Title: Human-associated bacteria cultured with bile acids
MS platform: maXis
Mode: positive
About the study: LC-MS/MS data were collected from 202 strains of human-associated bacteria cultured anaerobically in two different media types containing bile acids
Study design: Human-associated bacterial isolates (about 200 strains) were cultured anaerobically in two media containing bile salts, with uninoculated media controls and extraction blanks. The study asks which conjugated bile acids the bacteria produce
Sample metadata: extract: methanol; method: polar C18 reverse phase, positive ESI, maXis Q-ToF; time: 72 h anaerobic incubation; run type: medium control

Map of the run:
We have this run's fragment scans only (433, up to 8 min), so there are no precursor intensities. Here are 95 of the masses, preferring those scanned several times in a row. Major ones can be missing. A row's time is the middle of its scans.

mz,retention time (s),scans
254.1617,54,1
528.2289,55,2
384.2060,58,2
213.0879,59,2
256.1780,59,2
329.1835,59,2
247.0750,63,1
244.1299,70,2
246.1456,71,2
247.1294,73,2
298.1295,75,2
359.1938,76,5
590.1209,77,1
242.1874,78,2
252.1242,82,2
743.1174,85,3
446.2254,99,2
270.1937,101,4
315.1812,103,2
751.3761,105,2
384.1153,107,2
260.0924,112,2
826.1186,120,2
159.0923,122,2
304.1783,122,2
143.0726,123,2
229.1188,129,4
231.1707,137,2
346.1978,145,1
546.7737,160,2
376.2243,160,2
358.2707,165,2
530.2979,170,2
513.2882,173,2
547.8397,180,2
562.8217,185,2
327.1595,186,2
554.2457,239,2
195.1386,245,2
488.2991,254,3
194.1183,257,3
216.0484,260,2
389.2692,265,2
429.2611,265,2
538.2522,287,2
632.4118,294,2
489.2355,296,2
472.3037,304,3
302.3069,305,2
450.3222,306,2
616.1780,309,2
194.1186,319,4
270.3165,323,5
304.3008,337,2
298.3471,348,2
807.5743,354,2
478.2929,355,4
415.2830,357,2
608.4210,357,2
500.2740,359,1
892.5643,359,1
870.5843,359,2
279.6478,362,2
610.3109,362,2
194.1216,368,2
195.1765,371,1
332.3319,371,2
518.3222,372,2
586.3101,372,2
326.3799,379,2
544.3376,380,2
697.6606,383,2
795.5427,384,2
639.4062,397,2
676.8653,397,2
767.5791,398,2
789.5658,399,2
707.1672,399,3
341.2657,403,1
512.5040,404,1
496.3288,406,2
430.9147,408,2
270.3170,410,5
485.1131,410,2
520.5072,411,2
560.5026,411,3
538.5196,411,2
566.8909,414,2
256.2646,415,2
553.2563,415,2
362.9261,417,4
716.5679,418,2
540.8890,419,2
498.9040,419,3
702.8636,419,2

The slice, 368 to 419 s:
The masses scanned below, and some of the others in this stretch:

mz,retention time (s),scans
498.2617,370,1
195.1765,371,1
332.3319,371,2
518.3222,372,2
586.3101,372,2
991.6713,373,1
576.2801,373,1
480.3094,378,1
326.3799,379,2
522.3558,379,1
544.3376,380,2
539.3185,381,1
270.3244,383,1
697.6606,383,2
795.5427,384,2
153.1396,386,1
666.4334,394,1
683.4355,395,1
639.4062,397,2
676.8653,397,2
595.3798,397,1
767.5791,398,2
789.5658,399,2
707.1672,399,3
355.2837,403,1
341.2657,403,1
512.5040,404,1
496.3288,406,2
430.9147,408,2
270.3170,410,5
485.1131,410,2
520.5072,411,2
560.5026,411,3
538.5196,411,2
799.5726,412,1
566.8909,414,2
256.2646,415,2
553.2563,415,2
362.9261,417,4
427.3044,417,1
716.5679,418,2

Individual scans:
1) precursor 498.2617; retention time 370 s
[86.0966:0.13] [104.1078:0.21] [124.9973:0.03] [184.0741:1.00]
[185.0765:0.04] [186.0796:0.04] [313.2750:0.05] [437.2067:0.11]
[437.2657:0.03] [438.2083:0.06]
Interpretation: Low-mass fragments fit 104.1078 C5H14NO+, 86.0966 C5H12N+.

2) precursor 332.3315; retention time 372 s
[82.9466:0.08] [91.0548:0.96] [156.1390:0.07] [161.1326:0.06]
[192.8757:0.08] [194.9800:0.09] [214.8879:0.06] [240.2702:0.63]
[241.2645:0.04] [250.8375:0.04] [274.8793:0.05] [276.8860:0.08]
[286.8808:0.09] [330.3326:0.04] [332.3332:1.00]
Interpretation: Likely Benzyl-dimethyl-tetradecylammonium, CCCCCCCCCCCCCC[N+](C)(C)Cc1ccccc1 or a close isomer (C23H42N, [M]+). Class: Benzene and substituted derivatives.
Ranked candidates:
33% Benzyl-dimethyl-tetradecylammonium, CCCCCCCCCCCCCC[N+](C)(C)Cc1ccccc1 as [M]+
3% Piptamine(antibiotic), CCCCCCCCCCCCCCCN(C)Cc1ccccc1 as [M+H]+
64% other
Fragment ions:
332.3332 precursor
240.2702 C16H34N+
161.1326 C12H17+
91.0548 C7H7+

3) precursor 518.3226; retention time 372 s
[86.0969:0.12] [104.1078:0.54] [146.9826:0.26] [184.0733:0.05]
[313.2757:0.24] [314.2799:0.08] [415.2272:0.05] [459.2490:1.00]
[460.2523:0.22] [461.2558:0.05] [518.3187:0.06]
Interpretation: C24H50NO7P, seen as [M+Na]+: LPC 16:0.
Fragment ions:
459.2490 C21H41NaO7P+
313.2757 C19H37O3+
146.9826 C2H5NaO4P+
104.1078 C5H14NO+
86.0969 C5H12N+

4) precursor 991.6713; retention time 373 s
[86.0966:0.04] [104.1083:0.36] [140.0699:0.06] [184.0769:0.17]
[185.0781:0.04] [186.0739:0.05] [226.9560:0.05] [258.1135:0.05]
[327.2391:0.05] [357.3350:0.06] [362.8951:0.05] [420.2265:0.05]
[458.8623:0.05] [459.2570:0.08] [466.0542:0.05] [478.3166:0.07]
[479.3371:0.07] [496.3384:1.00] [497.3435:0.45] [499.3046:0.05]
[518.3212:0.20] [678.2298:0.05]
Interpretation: Elutes with scan 3, and the two masses fit one molecule, C24H50NO7P, as [M+Na]+ there and [2M+H]+ here. That would make the ion C48H101N2O14P2+.
Fragment ions:
258.1135 C15H16NO3+
184.0769 C12H10NO+
104.1083 C5H14NO+
86.0966 C5H12N+

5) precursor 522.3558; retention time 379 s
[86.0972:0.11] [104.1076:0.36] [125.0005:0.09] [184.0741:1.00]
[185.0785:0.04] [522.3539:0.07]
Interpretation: Lipid: LPC 18:1 (C26H52NO7P, [M+H]+).
Fragment ions:
522.3539 precursor
184.0741 C5H15NO4P+
125.0005 C2H6O4P+
104.1076 C5H14NO+
86.0972 C5H12N+

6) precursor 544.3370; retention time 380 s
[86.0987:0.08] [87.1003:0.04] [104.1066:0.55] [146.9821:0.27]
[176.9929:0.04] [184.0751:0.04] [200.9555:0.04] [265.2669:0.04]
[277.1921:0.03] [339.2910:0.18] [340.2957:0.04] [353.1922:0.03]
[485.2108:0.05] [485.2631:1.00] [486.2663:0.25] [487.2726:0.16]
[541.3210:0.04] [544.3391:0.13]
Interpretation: Comes out with scan 5, and the two masses fit one molecule, C26H52NO7P, as [M+H]+ there and [M+Na]+ here. That would make the ion C26H52NNaO7P+.

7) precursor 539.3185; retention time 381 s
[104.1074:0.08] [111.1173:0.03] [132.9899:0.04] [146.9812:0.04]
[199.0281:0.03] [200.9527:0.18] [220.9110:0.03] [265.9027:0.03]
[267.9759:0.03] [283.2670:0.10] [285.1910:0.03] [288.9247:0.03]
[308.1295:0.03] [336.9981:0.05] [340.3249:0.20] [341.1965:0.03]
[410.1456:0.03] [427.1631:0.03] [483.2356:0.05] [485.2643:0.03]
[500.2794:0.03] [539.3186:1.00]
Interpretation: Low-mass fragments fit 111.1173 C8H15+, 104.1074 C5H14NO+.

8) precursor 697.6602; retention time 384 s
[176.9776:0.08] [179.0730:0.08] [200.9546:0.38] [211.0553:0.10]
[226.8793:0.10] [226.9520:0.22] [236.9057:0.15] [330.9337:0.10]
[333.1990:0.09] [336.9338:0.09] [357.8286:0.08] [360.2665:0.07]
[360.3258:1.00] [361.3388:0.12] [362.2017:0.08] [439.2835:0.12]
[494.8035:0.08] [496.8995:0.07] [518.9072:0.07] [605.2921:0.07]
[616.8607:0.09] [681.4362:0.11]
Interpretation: Ion formula C44H86N2NaO2+; adduct and structure open. A better scan would help confirm this. Much of the strong signal is not assigned to this ion.

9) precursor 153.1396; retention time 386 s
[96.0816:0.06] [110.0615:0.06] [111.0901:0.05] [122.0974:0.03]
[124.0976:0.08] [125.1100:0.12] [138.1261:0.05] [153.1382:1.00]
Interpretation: Ion formula C9H17N2+; adduct and structure open. A better scan would help confirm this.

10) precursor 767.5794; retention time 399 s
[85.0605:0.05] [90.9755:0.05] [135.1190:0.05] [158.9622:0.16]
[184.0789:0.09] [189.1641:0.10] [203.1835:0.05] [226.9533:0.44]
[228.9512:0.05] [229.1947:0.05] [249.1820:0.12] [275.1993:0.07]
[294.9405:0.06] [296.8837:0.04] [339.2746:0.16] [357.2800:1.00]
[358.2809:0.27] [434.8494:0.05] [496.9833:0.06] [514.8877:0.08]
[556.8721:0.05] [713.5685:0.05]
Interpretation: Likely formula C48H78O7 ([M+H]+, ion C48H79O7+).

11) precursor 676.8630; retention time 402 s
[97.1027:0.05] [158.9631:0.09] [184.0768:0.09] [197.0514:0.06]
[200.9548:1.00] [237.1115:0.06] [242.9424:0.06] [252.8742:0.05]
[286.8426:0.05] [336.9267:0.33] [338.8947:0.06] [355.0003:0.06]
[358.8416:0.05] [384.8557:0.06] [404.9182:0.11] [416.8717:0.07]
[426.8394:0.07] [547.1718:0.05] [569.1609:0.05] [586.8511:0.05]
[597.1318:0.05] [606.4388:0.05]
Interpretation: Likely inorganic or metal-containing ion. A better scan would help confirm this.

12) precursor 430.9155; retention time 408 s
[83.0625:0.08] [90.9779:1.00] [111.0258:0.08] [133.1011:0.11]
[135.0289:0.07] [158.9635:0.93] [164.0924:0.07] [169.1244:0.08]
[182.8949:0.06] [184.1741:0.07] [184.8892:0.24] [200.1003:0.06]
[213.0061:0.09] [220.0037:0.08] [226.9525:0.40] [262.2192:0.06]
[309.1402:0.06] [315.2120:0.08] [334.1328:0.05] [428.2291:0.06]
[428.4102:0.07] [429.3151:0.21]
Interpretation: Likely salt cluster ion.

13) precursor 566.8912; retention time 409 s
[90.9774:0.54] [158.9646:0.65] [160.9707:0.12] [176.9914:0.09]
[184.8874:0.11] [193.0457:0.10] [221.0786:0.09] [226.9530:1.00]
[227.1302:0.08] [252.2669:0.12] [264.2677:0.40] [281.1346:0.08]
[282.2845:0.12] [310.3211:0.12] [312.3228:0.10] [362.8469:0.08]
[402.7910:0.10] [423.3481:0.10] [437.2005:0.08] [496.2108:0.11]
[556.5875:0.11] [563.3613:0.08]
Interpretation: Likely salt cluster ion. A better scan would help confirm this.

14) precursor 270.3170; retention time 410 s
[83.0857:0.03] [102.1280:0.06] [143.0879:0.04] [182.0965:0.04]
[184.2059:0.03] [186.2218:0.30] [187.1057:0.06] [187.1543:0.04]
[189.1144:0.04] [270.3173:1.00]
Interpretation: Ion formula C18H40N+; adduct and structure open. A better scan would help confirm this.
Fragment ions:
270.3173 precursor
186.2218 C12H28N+
102.1280 C6H16N+
83.0857 C6H11+

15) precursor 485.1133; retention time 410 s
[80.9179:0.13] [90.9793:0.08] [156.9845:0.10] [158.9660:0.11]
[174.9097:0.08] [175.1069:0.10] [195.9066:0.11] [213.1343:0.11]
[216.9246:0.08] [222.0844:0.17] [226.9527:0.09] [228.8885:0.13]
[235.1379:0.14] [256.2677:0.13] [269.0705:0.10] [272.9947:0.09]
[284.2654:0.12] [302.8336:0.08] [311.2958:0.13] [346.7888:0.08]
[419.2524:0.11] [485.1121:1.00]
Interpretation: Ion formula probably C23H21F3N2NaO3S+. Another ion of the same compound would help confirm this.

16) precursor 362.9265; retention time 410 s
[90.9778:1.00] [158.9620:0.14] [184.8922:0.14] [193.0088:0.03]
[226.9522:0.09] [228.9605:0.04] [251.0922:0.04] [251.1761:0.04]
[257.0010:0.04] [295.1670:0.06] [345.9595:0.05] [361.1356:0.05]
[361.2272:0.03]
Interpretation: Likely salt cluster ion.

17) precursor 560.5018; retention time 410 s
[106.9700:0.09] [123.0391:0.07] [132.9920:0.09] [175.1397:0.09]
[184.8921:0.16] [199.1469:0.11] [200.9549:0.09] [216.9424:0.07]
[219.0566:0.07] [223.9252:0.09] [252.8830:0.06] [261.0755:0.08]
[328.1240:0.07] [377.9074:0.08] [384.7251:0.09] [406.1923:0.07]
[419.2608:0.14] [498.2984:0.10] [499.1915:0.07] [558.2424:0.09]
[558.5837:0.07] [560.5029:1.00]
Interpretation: Ion formula C34H67NNaO3+; adduct and structure open. Another ion of the same compound would help confirm this.

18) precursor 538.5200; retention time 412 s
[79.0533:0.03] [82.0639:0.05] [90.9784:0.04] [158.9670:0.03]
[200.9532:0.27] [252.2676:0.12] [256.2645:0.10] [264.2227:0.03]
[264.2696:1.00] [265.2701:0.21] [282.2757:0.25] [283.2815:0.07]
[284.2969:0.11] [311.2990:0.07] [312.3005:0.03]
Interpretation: Tentatively the lipid Cer 34:1;O2 (C34H67NO3, [M+H]+). A better scan would help confirm this.
Fragment ions:
284.2969 C18H38NO+
264.2696 C18H34N+
256.2645 C16H34NO+

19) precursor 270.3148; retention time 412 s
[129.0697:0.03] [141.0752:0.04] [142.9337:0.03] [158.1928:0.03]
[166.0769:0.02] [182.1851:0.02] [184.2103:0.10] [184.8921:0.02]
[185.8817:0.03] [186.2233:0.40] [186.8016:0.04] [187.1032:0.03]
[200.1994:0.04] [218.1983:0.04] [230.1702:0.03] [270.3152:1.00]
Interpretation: Tentative formulas, best first: C18H40N+ 0.25.

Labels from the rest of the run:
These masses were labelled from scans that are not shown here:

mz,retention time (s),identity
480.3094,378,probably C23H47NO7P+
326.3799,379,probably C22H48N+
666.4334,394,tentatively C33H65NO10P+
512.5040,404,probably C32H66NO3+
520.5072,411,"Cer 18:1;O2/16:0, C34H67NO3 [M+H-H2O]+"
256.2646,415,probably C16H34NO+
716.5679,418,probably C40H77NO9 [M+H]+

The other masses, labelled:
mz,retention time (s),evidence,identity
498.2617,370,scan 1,not assigned
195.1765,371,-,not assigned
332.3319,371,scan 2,"likely Benzyl-dimethyl-tetradecylammonium or an isomer, C23H42N [M]+, usually a lab contaminant"
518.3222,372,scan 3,"putatively LPC 16:0, C24H50NO7P [M+Na]+"
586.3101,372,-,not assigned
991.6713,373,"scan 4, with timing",probably [2M+H]+ of the molecule that gives 518.3222 (putatively LPC 16:0)
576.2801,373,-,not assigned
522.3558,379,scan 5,"LPC 18:1, C26H52NO7P [M+H]+"
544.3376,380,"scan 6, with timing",probably [M+Na]+ of the molecule that gives 522.3558 (LPC 18:1)
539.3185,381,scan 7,not assigned
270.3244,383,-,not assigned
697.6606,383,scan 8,probably C44H86N2NaO2+ (the spectrum may be mixed)
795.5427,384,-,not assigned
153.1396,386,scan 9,probably C9H17N2+
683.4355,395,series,"likely a PEG-type polymer or detergent, one of a series 44.026 Da apart in neutral mass"
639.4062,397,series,"likely a PEG-type polymer or detergent, one of a series 44.026 Da apart in neutral mass"
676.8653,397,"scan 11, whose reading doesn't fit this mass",not assigned
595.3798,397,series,"likely a PEG-type polymer or detergent, one of a series 44.026 Da apart in neutral mass"
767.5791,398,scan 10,probably C48H78O7 [M+H]+
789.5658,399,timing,probably [M+Na]+ of the molecule that gives 767.5791 (C48H78O7)
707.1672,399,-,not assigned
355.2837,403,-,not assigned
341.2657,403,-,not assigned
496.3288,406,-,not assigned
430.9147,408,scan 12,probably a salt cluster ion
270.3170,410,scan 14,probably C18H40N+
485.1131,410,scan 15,tentatively C23H21F3N2NaO3S+
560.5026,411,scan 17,probably C34H67NNaO3+
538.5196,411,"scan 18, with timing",probably [M+H]+ of the molecule that gives 520.5072 (Cer 18:1;O2/16:0)
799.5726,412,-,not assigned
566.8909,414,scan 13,probably a salt cluster ion
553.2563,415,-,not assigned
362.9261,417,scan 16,probably a salt cluster ion
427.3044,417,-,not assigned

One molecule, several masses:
- At 372 s, 2 masses probably come from one molecule, putatively LPC 16:0 (C24H50NO7P): 518.3222 [M+Na]+ and 991.6713 [2M+H]+.
- At 379 s, 2 masses probably come from one molecule, LPC 18:1 (C26H52NO7P): 522.3558 [M+H]+ and 544.3376 [M+Na]+.
- At 398 s, 2 masses probably come from one molecule, C48H78O7: 767.5791 [M+H]+ and 789.5658 [M+Na]+.
- At 411 s, 2 masses probably come from one molecule, Cer 18:1;O2/16:0 (C34H67NO3): 520.5072 [M+H-H2O]+ and 538.5196 [M+H]+.